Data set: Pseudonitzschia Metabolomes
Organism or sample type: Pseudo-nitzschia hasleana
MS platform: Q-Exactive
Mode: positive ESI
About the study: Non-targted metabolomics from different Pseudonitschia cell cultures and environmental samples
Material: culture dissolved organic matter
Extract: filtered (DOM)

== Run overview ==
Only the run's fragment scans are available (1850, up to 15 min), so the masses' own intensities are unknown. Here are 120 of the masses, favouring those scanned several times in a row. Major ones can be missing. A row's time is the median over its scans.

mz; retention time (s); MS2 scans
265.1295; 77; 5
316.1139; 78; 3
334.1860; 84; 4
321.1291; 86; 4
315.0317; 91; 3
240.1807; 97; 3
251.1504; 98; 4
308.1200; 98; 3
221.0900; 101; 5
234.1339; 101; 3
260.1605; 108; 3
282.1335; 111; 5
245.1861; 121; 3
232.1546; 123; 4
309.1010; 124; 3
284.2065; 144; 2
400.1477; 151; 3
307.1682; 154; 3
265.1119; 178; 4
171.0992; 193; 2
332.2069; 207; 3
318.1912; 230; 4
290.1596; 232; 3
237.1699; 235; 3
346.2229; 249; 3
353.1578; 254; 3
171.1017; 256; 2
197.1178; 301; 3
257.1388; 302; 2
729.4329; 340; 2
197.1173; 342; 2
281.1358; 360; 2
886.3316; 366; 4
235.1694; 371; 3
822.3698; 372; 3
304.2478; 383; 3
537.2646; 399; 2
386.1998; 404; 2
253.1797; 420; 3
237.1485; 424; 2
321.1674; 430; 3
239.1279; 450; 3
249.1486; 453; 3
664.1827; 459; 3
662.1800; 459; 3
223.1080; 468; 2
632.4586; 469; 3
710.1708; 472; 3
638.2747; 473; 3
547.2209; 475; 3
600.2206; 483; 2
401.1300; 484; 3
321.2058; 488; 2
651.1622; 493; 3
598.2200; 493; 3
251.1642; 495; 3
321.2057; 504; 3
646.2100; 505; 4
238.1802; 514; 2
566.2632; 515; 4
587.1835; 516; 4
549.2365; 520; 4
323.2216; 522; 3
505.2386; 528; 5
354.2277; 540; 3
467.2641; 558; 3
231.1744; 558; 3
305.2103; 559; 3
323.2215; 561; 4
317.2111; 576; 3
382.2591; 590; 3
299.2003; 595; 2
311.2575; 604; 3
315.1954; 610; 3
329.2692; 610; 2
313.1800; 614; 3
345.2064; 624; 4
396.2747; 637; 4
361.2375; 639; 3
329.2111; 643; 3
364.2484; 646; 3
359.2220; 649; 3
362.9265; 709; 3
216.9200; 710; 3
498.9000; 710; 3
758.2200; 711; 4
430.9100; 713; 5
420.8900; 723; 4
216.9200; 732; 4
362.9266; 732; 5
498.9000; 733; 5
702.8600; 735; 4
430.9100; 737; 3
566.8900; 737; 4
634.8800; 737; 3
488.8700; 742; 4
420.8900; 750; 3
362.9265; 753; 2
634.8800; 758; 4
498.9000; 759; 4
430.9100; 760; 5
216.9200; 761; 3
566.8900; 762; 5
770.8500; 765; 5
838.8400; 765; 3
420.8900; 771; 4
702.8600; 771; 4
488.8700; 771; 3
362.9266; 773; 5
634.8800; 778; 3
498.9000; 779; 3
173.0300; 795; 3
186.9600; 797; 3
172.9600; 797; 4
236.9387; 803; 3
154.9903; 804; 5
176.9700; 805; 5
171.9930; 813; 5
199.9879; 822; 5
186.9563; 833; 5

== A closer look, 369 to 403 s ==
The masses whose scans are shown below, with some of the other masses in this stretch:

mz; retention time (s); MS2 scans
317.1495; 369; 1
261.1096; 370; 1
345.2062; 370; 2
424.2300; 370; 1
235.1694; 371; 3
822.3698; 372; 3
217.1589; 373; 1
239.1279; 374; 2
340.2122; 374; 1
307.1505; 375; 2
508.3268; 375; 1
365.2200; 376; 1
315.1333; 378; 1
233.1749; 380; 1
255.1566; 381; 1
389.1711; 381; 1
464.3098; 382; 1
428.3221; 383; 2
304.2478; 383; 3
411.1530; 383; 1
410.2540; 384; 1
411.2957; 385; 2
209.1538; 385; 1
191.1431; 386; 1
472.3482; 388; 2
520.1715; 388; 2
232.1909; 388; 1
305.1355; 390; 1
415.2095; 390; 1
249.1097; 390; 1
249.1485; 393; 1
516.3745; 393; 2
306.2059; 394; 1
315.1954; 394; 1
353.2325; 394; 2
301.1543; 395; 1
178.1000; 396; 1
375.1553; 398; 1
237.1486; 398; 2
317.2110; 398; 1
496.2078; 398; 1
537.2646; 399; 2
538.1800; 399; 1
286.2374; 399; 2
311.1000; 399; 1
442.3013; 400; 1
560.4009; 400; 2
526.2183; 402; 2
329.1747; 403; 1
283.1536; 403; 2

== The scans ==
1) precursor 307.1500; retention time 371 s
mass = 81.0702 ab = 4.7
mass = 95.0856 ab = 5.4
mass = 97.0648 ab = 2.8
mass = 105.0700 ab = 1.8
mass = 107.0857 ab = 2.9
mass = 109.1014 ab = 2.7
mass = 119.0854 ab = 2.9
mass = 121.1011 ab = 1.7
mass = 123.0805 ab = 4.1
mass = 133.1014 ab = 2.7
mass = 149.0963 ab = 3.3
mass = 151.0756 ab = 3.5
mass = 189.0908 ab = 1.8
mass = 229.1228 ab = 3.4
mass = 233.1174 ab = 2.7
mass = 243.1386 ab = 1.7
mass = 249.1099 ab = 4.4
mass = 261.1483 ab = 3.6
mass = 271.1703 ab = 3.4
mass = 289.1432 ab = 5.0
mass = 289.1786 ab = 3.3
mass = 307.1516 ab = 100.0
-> Ion formula probably C15H24NaO5+.
Peaks:
- 307.1516 C15H24NaO5+ (precursor)
- 249.1099 C12H18NaO4+ (loss of C3H6O)
- 233.1174 C14H17O3+
- 229.1228 C15H17O2+
- 189.0908 C12H13O2+
- 151.0756 C9H11O2+
- 149.0963 C10H13O+
- 133.1014 C10H13+
- 123.0805 C8H11O+
- 121.1011 C9H13+
- 119.0854 C9H11+
- 109.1014 C8H13+
- 107.0857 C8H11+
- 105.0700 C8H9+
- 97.0648 C6H9O+
- 95.0856 C7H11+
- 81.0702 C6H9+

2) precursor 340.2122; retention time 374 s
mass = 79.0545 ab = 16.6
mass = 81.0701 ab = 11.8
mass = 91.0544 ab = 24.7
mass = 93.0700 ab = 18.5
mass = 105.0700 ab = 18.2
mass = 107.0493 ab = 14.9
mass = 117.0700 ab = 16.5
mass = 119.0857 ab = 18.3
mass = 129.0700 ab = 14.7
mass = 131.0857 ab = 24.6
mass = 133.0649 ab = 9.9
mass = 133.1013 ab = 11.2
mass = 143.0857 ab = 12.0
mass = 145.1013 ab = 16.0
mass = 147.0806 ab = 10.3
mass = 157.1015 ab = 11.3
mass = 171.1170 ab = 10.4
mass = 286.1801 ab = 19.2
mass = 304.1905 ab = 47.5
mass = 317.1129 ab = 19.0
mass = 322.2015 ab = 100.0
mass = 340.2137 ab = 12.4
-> Composition C18H30NO5+; not identified further.
Peaks:
- 340.2137 C18H30NO5+ (precursor)
- 322.2015 C18H28NO4+ (loss of H2O)
- 304.1905 C18H26NO3+ (loss of 2 H2O)
- 286.1801 C18H24NO2+ (loss of 3 H2O)
- 171.1170 C13H15+
- 157.1015 C12H13+
- 147.0806 C10H11O+
- 145.1013 C11H13+
- 143.0857 C11H11+
- 133.1013 C10H13+
- 133.0649 C9H9O+
- 131.0857 C10H11+
- 129.0700 C10H9+
- 119.0857 C9H11+
- 117.0700 C9H9+
- 107.0493 C7H7O+
- 105.0700 C8H9+
- 93.0700 C7H9+
- 91.0544 C7H7+
- 81.0701 C6H9+
- 79.0545 C6H7+

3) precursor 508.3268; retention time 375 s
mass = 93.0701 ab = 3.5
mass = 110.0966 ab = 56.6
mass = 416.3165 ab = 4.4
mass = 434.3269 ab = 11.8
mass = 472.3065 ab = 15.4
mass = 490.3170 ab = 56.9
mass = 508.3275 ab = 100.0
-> Composition C28H46NO7+; not identified further.
Peaks:
- 508.3275 C28H46NO7+ (precursor)
- 490.3170 C28H44NO6+ (loss of H2O)
- 472.3065 C28H42NO5+ (loss of 2 H2O)
- 434.3269 C26H44NO4+ (loss of C2H2O3)
- 416.3165 C26H42NO3+ (loss of C2H4O4)
- 110.0966 C7H12N+
- 93.0701 C7H9+

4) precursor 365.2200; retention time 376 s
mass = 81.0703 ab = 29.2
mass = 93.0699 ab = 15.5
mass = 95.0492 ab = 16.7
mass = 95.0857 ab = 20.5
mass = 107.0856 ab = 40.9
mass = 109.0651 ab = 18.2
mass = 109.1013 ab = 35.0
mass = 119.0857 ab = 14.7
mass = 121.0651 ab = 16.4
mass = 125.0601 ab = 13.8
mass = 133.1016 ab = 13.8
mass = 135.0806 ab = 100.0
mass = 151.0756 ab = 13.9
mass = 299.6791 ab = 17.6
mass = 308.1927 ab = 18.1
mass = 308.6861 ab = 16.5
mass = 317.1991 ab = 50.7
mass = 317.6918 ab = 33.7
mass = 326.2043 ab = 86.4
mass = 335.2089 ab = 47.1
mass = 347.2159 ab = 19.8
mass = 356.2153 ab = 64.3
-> Losses from the precursor: CH2O to 335.2089. Small ions: 135.0806 C9H11O+, 133.1016 C10H13+, 125.0601 C7H9O2+, 121.0651 C8H9O+, 119.0857 C9H11+, 109.1013 C8H13+, 109.0651 C7H9O+, 107.0856 C8H11+, 95.0857 C7H11+, 95.0492 C6H7O+, 93.0699 C7H9+, 81.0703 C6H9+.

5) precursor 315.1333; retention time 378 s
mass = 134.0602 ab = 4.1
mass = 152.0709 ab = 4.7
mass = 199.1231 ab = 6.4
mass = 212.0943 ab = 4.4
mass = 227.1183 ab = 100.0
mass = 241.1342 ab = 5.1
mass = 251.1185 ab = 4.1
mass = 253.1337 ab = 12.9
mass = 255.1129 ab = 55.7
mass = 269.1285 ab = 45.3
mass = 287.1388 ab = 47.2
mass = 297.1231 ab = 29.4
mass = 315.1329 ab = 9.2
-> [M+H]+ of C17H18N2O4; a weak lead is C=CC1=C(C)C(=O)NC1=Cc1[nH]c(C=O)c(CCC(=O)O)c1C or something close to it. Likely class: Tetrapyrroles and derivatives.
Peaks:
- 315.1329 C17H19N2O4+ (precursor)
- 297.1231 C17H17N2O3+ (loss of H2O)
- 287.1388 C16H19N2O3+ (loss of CO)
- 269.1285 C16H17N2O2+ (loss of CH2O2)
- 255.1129 C15H15N2O2+ (loss of C2H4O2)
- 253.1337 C16H17N2O+ (loss of CH2O3)
- 251.1185 C16H15N2O+ (loss of CH2O2 + H2O)
- 241.1342 C15H17N2O+ (loss of C2H2O3)
- 227.1183 C14H15N2O+ (loss of C3H4O3)
- 199.1231 C13H15N2+
- 152.0709 C8H10NO2+
- 134.0602 C8H8NO+
Candidates for C17H18N2O4 [M+H]+, with the chance of each:
- C=CC1=C(C)C(=O)NC1=Cc1[nH]c(C=O)c(CCC(=O)O)c1C: 0.37
- C=CC1=C(C)C(=Cc2[nH]c(C=O)c(CCC(=O)O)c2C)NC1=O: 0.23
- something else: 0.40

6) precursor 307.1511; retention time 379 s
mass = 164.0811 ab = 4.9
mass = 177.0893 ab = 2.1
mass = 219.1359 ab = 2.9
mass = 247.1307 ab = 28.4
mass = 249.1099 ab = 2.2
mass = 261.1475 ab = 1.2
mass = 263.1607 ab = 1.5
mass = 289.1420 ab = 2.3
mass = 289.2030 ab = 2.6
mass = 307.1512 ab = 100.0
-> Likely formula C15H24O5 ([M+Na]+, ion C15H24NaO5+). A better scan would help confirm this.
Peaks:
- 307.1512 C15H24NaO5+ (precursor)
- 289.1420 C15H22NaO4+ (loss of H2O)
- 249.1099 C12H18NaO4+ (loss of C3H6O)
- 247.1307 C13H20NaO3+ (loss of C2H4O2)
- 219.1359 C12H20NaO2+ (loss of C3H4O3)
- 177.0893 C9H14NaO2+
Candidates for C15H24O5 [M+Na]+, with the chance of each:
- Dihydroartemisinin, CC1CCC2C(C)C(O)OC3OC4(C)CCC1C32OO4: 0.13
- CCC1C(O)OC2OC3CCC4C(C)CCC1C24OO3: 0.07
- CC1CCC2C(C)C(O)OC3OC4(C)OC32C1CC4O: 0.03
- COC1OC2OC3(C)CC4C(C)CCC(C1C)C24OO3: 0.03
- CC1C(O)OC2OC3(C)CCC4(C)CCCC1C24OO3: 0.03
- something else: 0.71

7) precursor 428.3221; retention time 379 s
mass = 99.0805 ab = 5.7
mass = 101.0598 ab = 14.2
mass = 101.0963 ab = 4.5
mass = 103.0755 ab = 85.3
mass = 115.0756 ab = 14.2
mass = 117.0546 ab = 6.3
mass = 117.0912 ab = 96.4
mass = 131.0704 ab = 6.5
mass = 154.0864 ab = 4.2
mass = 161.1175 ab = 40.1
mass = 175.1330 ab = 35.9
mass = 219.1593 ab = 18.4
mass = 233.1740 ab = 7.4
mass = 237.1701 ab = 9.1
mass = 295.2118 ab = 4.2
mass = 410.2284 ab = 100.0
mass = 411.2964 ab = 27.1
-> Likely formula C20H42O8 ([M+NH4]+, ion C20H46NO8+).
Peaks:
- 411.2964 C20H43O8+ (loss of NH3)
- 295.2118 C14H31O6+
- 237.1701 C11H25O5+
- 233.1740 C12H25O4+
- 219.1593 C11H23O4+
- 175.1330 C9H19O3+
- 161.1175 C8H17O3+
- 154.0864 C8H12NO2+
- 131.0704 C6H11O3+
- 117.0912 C6H13O2+
- 117.0546 C5H9O3+
- 115.0756 C6H11O2+
- 103.0755 C5H11O2+
- 101.0963 C6H13O+
- 101.0598 C5H9O2+
- 99.0805 C6H11O+

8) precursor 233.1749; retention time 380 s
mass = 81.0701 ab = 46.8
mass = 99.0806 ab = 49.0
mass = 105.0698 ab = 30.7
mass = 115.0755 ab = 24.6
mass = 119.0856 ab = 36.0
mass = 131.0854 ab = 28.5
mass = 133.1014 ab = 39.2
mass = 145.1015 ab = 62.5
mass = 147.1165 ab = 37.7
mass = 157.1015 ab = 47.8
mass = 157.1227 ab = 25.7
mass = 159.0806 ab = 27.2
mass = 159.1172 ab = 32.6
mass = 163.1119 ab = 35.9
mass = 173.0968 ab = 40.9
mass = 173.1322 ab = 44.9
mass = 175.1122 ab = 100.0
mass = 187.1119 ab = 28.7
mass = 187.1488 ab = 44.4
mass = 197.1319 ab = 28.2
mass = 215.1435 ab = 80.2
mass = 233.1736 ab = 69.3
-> Composition C12H25O4+; not identified further. A better scan would help confirm this.

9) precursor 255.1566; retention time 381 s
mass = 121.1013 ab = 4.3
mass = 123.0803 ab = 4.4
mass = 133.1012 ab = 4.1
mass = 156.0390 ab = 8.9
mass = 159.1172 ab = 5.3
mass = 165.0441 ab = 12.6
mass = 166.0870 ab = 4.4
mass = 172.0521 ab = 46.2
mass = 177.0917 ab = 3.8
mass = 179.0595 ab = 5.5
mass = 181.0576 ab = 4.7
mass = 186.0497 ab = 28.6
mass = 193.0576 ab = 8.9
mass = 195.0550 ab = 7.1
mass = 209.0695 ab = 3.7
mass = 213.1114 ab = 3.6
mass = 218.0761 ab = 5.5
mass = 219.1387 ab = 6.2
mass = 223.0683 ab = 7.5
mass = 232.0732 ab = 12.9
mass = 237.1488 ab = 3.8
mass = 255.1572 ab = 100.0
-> Composition C12H24NaO4+; not identified further. Another ion of the same compound would help confirm this. Much of the strong signal is not assigned to this ion.

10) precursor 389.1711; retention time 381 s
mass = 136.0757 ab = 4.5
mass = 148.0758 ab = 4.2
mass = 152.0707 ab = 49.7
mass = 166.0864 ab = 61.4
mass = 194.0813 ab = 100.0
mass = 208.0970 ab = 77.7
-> Likely formula C20H24N2O6 ([M+H]+, ion C20H25N2O6+).
Peaks:
- 208.0970 C11H14NO3+
- 194.0813 C10H12NO3+
- 166.0864 C9H12NO2+
- 152.0707 C8H10NO2+
- 148.0758 C9H10NO+
- 136.0757 C8H10NO+
Candidates for C20H24N2O6 [M+H]+, with the chance of each:
- COC(=O)CCc1c(Cc2[nH]c(C=O)c(C)c2CCC(=O)O)[nH]c(C=O)c1C: 0.45
- something else: 0.55

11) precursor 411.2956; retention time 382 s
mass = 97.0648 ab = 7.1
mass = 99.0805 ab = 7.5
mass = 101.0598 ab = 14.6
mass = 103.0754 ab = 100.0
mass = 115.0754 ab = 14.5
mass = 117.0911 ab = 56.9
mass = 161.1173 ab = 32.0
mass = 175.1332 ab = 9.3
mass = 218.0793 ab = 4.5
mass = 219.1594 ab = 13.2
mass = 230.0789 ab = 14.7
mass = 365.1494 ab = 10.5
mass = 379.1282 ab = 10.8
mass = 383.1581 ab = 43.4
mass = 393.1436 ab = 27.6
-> Appears at about the same time as scan 7, and together they fit one molecule, C20H42O8, as [M+NH4]+ there and [M+H]+ here. The ion is then C20H43O8+.
Peaks:
- 219.1594 C11H23O4+
- 175.1332 C9H19O3+
- 161.1173 C8H17O3+
- 117.0911 C6H13O2+
- 115.0754 C6H11O2+
- 103.0754 C5H11O2+
- 101.0598 C5H9O2+
- 99.0805 C6H11O+
- 97.0648 C6H9O+
Candidates for C20H42O8 [M+H]+, with the chance of each:
- CC(O)COC(C)COC(C)COC(C)COC(C)COC(C)COCCO (in silico): 0.06
- CC(CO)OCC(C)OCC(C)OCC(C)OCC(C)OCC(C)OCCO (in silico): 0.05
- CCOCC(O)COC(C)COC(C)COC(C)COC(C)COC(C)CO: 0.03
- something else: 0.86

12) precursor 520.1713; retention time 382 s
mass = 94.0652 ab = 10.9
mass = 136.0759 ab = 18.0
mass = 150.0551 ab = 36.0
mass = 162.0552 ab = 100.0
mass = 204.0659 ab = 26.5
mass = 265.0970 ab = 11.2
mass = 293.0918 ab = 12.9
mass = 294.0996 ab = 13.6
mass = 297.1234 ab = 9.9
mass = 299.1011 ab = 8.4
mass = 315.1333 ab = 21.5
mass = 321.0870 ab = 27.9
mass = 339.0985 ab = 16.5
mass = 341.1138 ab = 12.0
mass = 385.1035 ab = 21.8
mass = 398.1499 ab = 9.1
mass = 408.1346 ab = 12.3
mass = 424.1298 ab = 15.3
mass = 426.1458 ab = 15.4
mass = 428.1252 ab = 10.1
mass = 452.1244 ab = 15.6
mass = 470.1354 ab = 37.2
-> Ion formula probably C27H26N3O8+.
Peaks:
- 470.1354 C26H20N3O6+
- 452.1244 C26H18N3O5+
- 428.1252 C24H18N3O5+ (loss of C3H8O3)
- 426.1458 C25H20N3O4+ (loss of C2H6O4)
- 424.1298 C25H18N3O4+
- 408.1346 C25H18N3O3+
- 398.1499 C24H20N3O3+
- 385.1035 C19H17N2O7+
- 341.1138 C18H17N2O5+
- 339.0985 C18H15N2O5+
- 321.0870 C18H13N2O4+
- 315.1333 C17H19N2O4+
- 297.1234 C17H17N2O3+
- 294.0996 C17H14N2O3+•
- 293.0918 C17H13N2O3+
- 265.0970 C16H13N2O2+
- 204.0659 C11H10NO3+
- 162.0552 C9H8NO2+
- 150.0551 C8H8NO2+
- 136.0759 C8H10NO+
- 94.0652 C6H8N+

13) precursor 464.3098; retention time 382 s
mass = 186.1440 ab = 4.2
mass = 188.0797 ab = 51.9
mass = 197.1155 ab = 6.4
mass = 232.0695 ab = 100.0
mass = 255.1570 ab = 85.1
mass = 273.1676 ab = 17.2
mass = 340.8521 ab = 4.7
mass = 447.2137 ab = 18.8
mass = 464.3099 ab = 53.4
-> Likely formula C23H43N3O5 ([M+Na]+, ion C23H43N3NaO5+). Another ion of the same compound would help confirm this.
Peaks:
- 464.3099 C23H43N3NaO5+ (precursor)
- 273.1676 C12H26NaO5+
- 255.1570 C12H24NaO4+
- 197.1155 C9H18NaO3+
- 188.0797 C8H11N3NaO+

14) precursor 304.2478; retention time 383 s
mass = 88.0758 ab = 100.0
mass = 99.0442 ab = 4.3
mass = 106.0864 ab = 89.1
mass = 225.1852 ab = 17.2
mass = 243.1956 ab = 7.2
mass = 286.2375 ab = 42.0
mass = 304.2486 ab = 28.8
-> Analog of 3-hydroxylauroyl GABA (CCCCCCCCCC(O)CC(=O)NCCCC(=O)O); mass difference +2.0157, +H2. So [M+H]+ of C16H33NO4. Most simply two more hydrogens (a reduced form), position undetermined. The formula is firmer than the structure.
Peaks:
- 304.2486 C16H34NO4+ (precursor)
- 286.2375 C16H32NO3+ (loss of H2O)
- 106.0864 C4H12NO2+
- 88.0758 C4H10NO+

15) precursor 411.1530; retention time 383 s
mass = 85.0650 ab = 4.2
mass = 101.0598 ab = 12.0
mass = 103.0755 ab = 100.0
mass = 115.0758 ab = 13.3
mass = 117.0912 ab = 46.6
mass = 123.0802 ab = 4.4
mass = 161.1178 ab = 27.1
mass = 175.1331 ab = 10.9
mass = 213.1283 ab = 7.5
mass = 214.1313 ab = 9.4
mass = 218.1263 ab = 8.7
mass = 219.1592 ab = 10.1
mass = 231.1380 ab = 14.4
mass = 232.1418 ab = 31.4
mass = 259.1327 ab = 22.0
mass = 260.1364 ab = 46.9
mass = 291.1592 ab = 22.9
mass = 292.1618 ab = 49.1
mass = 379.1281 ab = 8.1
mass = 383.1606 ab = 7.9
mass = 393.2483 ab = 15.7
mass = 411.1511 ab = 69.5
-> Elutes with scan 10, and the two masses fit one molecule, C20H24N2O6, as [M+H]+ there and [M+Na]+ here. The ion is then C20H24N2NaO6+.
Peaks:
- 411.1511 C20H24N2NaO6+ (precursor)
- 379.1281 C19H20N2NaO5+ (loss of CH4O)
- 291.1592 C17H23O4+
- 259.1327 C16H19O3+
- 231.1380 C15H19O2+
- 213.1283 C15H17O+
- 175.1331 C9H19O3+
- 161.1178 C8H17O3+
- 123.0802 C8H11O+
- 117.0912 C6H13O2+
- 115.0758 C6H11O2+
- 103.0755 C5H11O2+
- 101.0598 C5H9O2+
- 85.0650 C5H9O+

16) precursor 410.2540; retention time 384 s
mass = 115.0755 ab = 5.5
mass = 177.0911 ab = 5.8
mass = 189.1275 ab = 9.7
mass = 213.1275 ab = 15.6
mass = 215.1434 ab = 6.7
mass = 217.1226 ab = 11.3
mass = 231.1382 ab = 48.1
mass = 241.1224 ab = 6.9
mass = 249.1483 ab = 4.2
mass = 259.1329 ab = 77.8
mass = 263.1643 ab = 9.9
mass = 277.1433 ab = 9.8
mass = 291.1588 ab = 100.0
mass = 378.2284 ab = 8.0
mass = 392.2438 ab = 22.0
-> Composition C22H36NO6+; not identified further. Likely class: Prenol lipids.
Peaks:
- 392.2438 C22H34NO5+ (loss of H2O)
- 378.2284 C21H32NO5+ (loss of CH4O)
- 291.1588 C17H23O4+
- 277.1433 C16H21O4+
- 263.1643 C16H23O3+
- 249.1483 C15H21O3+
- 231.1382 C15H19O2+
- 217.1226 C14H17O2+
- 215.1434 C15H19O+
- 213.1275 C15H17O+
- 189.1275 C13H17O+
- 177.0911 C11H13O2+
- 115.0755 C6H11O2+

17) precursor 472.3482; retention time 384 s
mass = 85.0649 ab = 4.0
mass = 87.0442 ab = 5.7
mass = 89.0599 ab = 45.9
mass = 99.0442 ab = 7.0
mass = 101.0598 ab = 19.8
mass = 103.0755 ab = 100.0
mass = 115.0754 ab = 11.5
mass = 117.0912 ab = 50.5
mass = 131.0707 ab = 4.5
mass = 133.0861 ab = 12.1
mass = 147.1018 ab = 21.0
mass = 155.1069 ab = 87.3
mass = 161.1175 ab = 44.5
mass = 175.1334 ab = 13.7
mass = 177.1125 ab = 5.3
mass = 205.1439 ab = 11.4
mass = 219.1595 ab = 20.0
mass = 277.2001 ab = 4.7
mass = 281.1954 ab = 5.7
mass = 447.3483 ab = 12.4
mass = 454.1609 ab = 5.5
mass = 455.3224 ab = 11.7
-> Likely formula C22H46O9 ([M+NH4]+, ion C22H50NO9+). Likely class: Organooxygen compounds.
Peaks:
- 455.3224 C22H47O9+ (loss of NH3)
- 281.1954 C13H29O6+
- 219.1595 C11H23O4+
- 205.1439 C10H21O4+
- 177.1125 C8H17O4+
- 175.1334 C9H19O3+
- 161.1175 C8H17O3+
- 155.1069 C9H15O2+
- 147.1018 C7H15O3+
- 133.0861 C6H13O3+
- 131.0707 C6H11O3+
- 117.0912 C6H13O2+
- 115.0754 C6H11O2+
- 103.0755 C5H11O2+
- 101.0598 C5H9O2+
- 99.0442 C5H7O2+
- 89.0599 C4H9O2+
- 87.0442 C4H7O2+
- 85.0649 C5H9O+

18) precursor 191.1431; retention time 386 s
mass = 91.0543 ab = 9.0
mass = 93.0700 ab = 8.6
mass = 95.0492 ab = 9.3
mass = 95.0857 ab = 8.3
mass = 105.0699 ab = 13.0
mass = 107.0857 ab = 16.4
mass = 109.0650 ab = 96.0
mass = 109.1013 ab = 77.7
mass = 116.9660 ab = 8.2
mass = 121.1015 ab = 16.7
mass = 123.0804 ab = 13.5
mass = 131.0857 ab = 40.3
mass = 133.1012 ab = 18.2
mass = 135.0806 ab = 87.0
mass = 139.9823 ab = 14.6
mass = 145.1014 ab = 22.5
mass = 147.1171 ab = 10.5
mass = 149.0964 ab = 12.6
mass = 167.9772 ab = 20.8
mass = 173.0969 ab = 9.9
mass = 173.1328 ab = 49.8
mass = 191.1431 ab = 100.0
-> Composition C13H19O+; not identified further.
Peaks:
- 191.1431 C13H19O+ (precursor)
- 173.1328 C13H17+ (loss of H2O)
- 149.0964 C10H13O+ (loss of C3H6)
- 147.1171 C11H15+ (loss of C2H4O)
- 145.1014 C11H13+ (loss of C2H6O)
- 135.0806 C9H11O+ (loss of C4H8)
- 133.1012 C10H13+ (loss of C3H6O)
- 131.0857 C10H11+ (loss of C3H8O)
- 123.0804 C8H11O+ (loss of C5H8)
- 121.1015 C9H13+ (loss of C4H6O)
- 109.1013 C8H13+ (loss of C5H6O)
- 109.0650 C7H9O+ (loss of C6H10)
- 107.0857 C8H11+ (loss of C5H8O)
- 105.0699 C8H9+ (loss of C5H10O)
- 95.0857 C7H11+ (loss of C6H8O)
- 95.0492 C6H7O+ (loss of C7H12)
- 93.0700 C7H9+ (loss of C6H10O)
- 91.0543 C7H7+

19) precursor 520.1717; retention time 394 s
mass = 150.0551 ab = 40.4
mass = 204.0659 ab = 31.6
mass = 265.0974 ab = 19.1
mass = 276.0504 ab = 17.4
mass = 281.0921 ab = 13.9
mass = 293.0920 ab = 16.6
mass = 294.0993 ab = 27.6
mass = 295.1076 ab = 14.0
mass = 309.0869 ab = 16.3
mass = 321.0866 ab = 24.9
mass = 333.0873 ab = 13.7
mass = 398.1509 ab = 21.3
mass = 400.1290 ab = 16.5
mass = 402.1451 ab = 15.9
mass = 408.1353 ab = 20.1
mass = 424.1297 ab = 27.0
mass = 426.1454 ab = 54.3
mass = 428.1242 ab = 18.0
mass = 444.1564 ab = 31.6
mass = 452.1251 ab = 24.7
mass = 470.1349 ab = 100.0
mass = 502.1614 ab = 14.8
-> Ion formula probably C27H26N3O8+.
Peaks:
- 502.1614 C27H24N3O7+ (loss of H2O)
- 470.1349 C26H20N3O6+
- 452.1251 C26H18N3O5+
- 444.1564 C25H22N3O5+ (loss of C2H4O3)
- 428.1242 C24H18N3O5+ (loss of C3H8O3)
- 426.1454 C25H20N3O4+ (loss of C2H6O4)
- 424.1297 C25H18N3O4+
- 408.1353 C25H18N3O3+
- 402.1451 C23H20N3O4+
- 400.1290 C23H18N3O4+
- 398.1509 C24H20N3O3+
- 333.0873 C19H13N2O4+
- 321.0866 C18H13N2O4+
- 309.0869 C17H13N2O4+
- 295.1076 C17H15N2O3+
- 294.0993 C17H14N2O3+•
- 293.0920 C17H13N2O3+
- 281.0921 C16H13N2O3+
- 276.0504 C13H10NO6+
- 265.0974 C16H13N2O2+
- 204.0659 C11H10NO3+
- 150.0551 C8H8NO2+

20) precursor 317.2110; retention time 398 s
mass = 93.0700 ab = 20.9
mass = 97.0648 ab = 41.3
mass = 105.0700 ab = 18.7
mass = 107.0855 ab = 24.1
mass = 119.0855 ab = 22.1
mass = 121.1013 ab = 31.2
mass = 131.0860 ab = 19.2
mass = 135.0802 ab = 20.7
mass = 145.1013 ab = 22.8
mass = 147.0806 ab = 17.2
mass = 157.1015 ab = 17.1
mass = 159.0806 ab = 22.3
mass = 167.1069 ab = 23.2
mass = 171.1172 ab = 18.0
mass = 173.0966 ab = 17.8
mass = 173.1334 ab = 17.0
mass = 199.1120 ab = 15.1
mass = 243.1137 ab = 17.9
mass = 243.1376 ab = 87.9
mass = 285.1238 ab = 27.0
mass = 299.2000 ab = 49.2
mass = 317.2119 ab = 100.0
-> Composition C20H29O3+; not identified further.
Peaks:
- 317.2119 C20H29O3+ (precursor)
- 299.2000 C20H27O2+ (loss of H2O)
- 243.1376 C16H19O2+ (loss of C4H10O)
- 199.1120 C14H15O+
- 173.1334 C13H17+
- 173.0966 C12H13O+
- 171.1172 C13H15+
- 167.1069 C10H15O2+
- 159.0806 C11H11O+
- 157.1015 C12H13+
- 147.0806 C10H11O+
- 145.1013 C11H13+
- 135.0802 C9H11O+
- 131.0860 C10H11+
- 121.1013 C9H13+
- 119.0855 C9H11+
- 107.0855 C8H11+
- 105.0700 C8H9+
- 97.0648 C6H9O+
- 93.0700 C7H9+

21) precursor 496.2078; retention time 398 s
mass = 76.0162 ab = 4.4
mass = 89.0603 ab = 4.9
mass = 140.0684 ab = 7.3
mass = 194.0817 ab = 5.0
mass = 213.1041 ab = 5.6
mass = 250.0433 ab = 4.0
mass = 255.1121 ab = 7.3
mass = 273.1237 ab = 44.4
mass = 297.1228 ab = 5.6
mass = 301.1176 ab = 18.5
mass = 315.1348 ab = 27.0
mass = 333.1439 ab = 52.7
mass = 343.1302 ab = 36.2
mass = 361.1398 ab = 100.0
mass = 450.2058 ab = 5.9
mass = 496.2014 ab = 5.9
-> Likely formula C26H29N3O7 ([M+H]+, ion C26H30N3O7+). Likely class: Tetrapyrroles and derivatives.
Peaks:
- 361.1398 C18H21N2O6+
- 343.1302 C18H19N2O5+
- 333.1439 C17H21N2O5+
- 315.1348 C17H19N2O4+
- 301.1176 C16H17N2O4+
- 297.1228 C17H17N2O3+
- 273.1237 C15H17N2O3+
- 255.1121 C15H15N2O2+
- 194.0817 C10H12NO3+

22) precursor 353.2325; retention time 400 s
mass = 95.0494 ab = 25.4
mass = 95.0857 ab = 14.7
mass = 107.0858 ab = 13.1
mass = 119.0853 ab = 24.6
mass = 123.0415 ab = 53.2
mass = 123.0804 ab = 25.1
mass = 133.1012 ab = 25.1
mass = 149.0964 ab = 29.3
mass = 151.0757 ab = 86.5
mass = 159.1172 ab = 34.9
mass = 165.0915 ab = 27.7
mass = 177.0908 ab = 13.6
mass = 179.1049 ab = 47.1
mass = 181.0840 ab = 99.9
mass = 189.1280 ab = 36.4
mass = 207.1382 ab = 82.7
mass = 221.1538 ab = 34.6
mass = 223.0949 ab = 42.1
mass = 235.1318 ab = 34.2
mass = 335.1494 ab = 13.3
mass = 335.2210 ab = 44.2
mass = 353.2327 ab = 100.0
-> Composition C20H33O5+; not identified further.
Peaks:
- 353.2327 C20H33O5+ (precursor)
- 335.2210 C20H31O4+ (loss of H2O)
- 221.1538 C14H21O2+
- 207.1382 C13H19O2+
- 189.1280 C13H17O+
- 177.0908 C11H13O2+
- 165.0915 C10H13O2+
- 159.1172 C12H15+
- 151.0757 C9H11O2+
- 149.0964 C10H13O+
- 133.1012 C10H13+
- 123.0804 C8H11O+
- 119.0853 C9H11+
- 107.0858 C8H11+
- 95.0857 C7H11+
- 95.0494 C6H7O+

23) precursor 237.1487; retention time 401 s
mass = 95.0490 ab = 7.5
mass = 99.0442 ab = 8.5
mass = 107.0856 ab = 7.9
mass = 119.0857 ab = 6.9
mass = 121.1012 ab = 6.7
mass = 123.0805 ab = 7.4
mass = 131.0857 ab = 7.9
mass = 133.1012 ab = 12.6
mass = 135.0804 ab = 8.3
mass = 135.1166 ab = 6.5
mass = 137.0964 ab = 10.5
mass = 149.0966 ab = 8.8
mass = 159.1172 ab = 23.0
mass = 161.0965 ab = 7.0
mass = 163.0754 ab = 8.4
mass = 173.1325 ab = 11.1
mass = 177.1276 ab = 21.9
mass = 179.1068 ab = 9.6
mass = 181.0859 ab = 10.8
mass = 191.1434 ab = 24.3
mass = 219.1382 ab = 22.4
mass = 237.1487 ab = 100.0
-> Likely formula C14H20O3 ([M+H]+, ion C14H21O3+).
Peaks:
- 237.1487 C14H21O3+ (precursor)
- 219.1382 C14H19O2+ (loss of H2O)
- 191.1434 C13H19O+ (loss of CH2O2)
- 181.0859 C10H13O3+ (loss of C4H8)
- 179.1068 C11H15O2+ (loss of C3H6O)
- 177.1276 C12H17O+ (loss of C2H4O2)
- 173.1325 C13H17+ (loss of CH2O2 + H2O)
- 163.0754 C10H11O2+ (loss of C4H10O)
- 161.0965 C11H13O+ (loss of C3H8O2)
- 159.1172 C12H15+ (loss of C2H6O3)
- 149.0966 C10H13O+ (loss of C4H8O2)
- 137.0964 C9H13O+
- 135.1166 C10H15+
- 135.0804 C9H11O+
- 133.1012 C10H13+
- 131.0857 C10H11+
- 123.0805 C8H11O+
- 121.1012 C9H13+
- 119.0857 C9H11+
- 107.0856 C8H11+
- 99.0442 C5H7O2+
- 95.0490 C6H7O+

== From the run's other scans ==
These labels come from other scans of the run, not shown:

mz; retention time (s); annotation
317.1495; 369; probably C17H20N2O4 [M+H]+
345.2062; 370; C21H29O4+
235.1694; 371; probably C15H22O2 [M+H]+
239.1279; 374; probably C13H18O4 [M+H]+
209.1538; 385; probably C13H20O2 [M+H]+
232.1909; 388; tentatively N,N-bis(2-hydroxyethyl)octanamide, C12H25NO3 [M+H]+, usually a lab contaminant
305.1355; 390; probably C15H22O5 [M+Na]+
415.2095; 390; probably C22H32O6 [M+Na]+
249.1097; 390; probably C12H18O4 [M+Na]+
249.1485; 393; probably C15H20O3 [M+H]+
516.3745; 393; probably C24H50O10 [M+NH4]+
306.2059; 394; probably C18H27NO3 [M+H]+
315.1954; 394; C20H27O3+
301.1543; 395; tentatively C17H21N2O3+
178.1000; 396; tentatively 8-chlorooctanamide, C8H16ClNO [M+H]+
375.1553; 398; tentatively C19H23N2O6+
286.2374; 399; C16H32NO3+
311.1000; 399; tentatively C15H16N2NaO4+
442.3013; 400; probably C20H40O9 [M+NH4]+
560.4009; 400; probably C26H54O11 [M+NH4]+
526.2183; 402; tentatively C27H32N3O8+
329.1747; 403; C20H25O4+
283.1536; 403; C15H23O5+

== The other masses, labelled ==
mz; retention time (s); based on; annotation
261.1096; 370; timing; probably [M+Na]+ of the molecule that gives 239.1279 (C13H18O4)
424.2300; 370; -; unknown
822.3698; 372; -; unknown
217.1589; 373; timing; probably [M+H-H2O]+ of the molecule that gives 235.1694 (C15H22O2)
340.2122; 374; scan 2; C18H30NO5+
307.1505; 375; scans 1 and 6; probably C15H24O5 [M+Na]+
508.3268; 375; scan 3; C28H46NO7+
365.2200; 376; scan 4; unknown
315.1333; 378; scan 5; tentatively C=CC1=C(C)C(=O)NC1=Cc1[nH]c(C=O)c(CCC(=O)O)c1C or an isomer, C17H18N2O4 [M+H]+
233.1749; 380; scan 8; probably C12H25O4+
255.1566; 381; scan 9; probably C12H24NaO4+ (the spectrum may be mixed)
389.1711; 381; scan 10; probably C20H24N2O6 [M+H]+
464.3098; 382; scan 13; probably C23H43N3O5 [M+Na]+
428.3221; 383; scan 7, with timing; probably [M+NH4]+ of the molecule that gives 411.2957 (C20H42O8)
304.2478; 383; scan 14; probably C16H33NO4 [M+H]+
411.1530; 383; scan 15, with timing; probably [M+Na]+ of the molecule that gives 389.1711 (C20H24N2O6)
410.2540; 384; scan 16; C22H36NO6+
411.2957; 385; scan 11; probably C20H42O8 [M+H]+
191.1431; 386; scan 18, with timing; probably [M+H-H2O]+ of the molecule that gives 209.1538 (C13H20O2)
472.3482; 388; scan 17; probably C22H46O9 [M+NH4]+
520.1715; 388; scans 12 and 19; tentatively C27H26N3O8+
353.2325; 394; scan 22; C20H33O5+
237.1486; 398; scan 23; probably C14H20O3 [M+H]+
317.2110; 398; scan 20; C20H29O3+
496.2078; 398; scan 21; probably C26H29N3O7 [M+H]+
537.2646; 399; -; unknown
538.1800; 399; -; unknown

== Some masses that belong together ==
- At 371 s, 2 masses probably come from one molecule, C15H22O2: 235.1694 [M+H]+ and 217.1589 [M+H-H2O]+.
- At 374 s, 2 masses probably come from one molecule, C13H18O4: 239.1279 [M+H]+ and 261.1096 [M+Na]+.
- At 381 s, 2 masses probably come from one molecule, C20H24N2O6: 389.1711 [M+H]+ and 411.1530 [M+Na]+.
- At 385 s, 2 masses probably come from one molecule, C20H42O8: 411.2957 [M+H]+ and 428.3221 [M+NH4]+.
- At 385 s, 2 masses probably come from one molecule, C13H20O2: 209.1538 [M+H]+ and 191.1431 [M+H-H2O]+.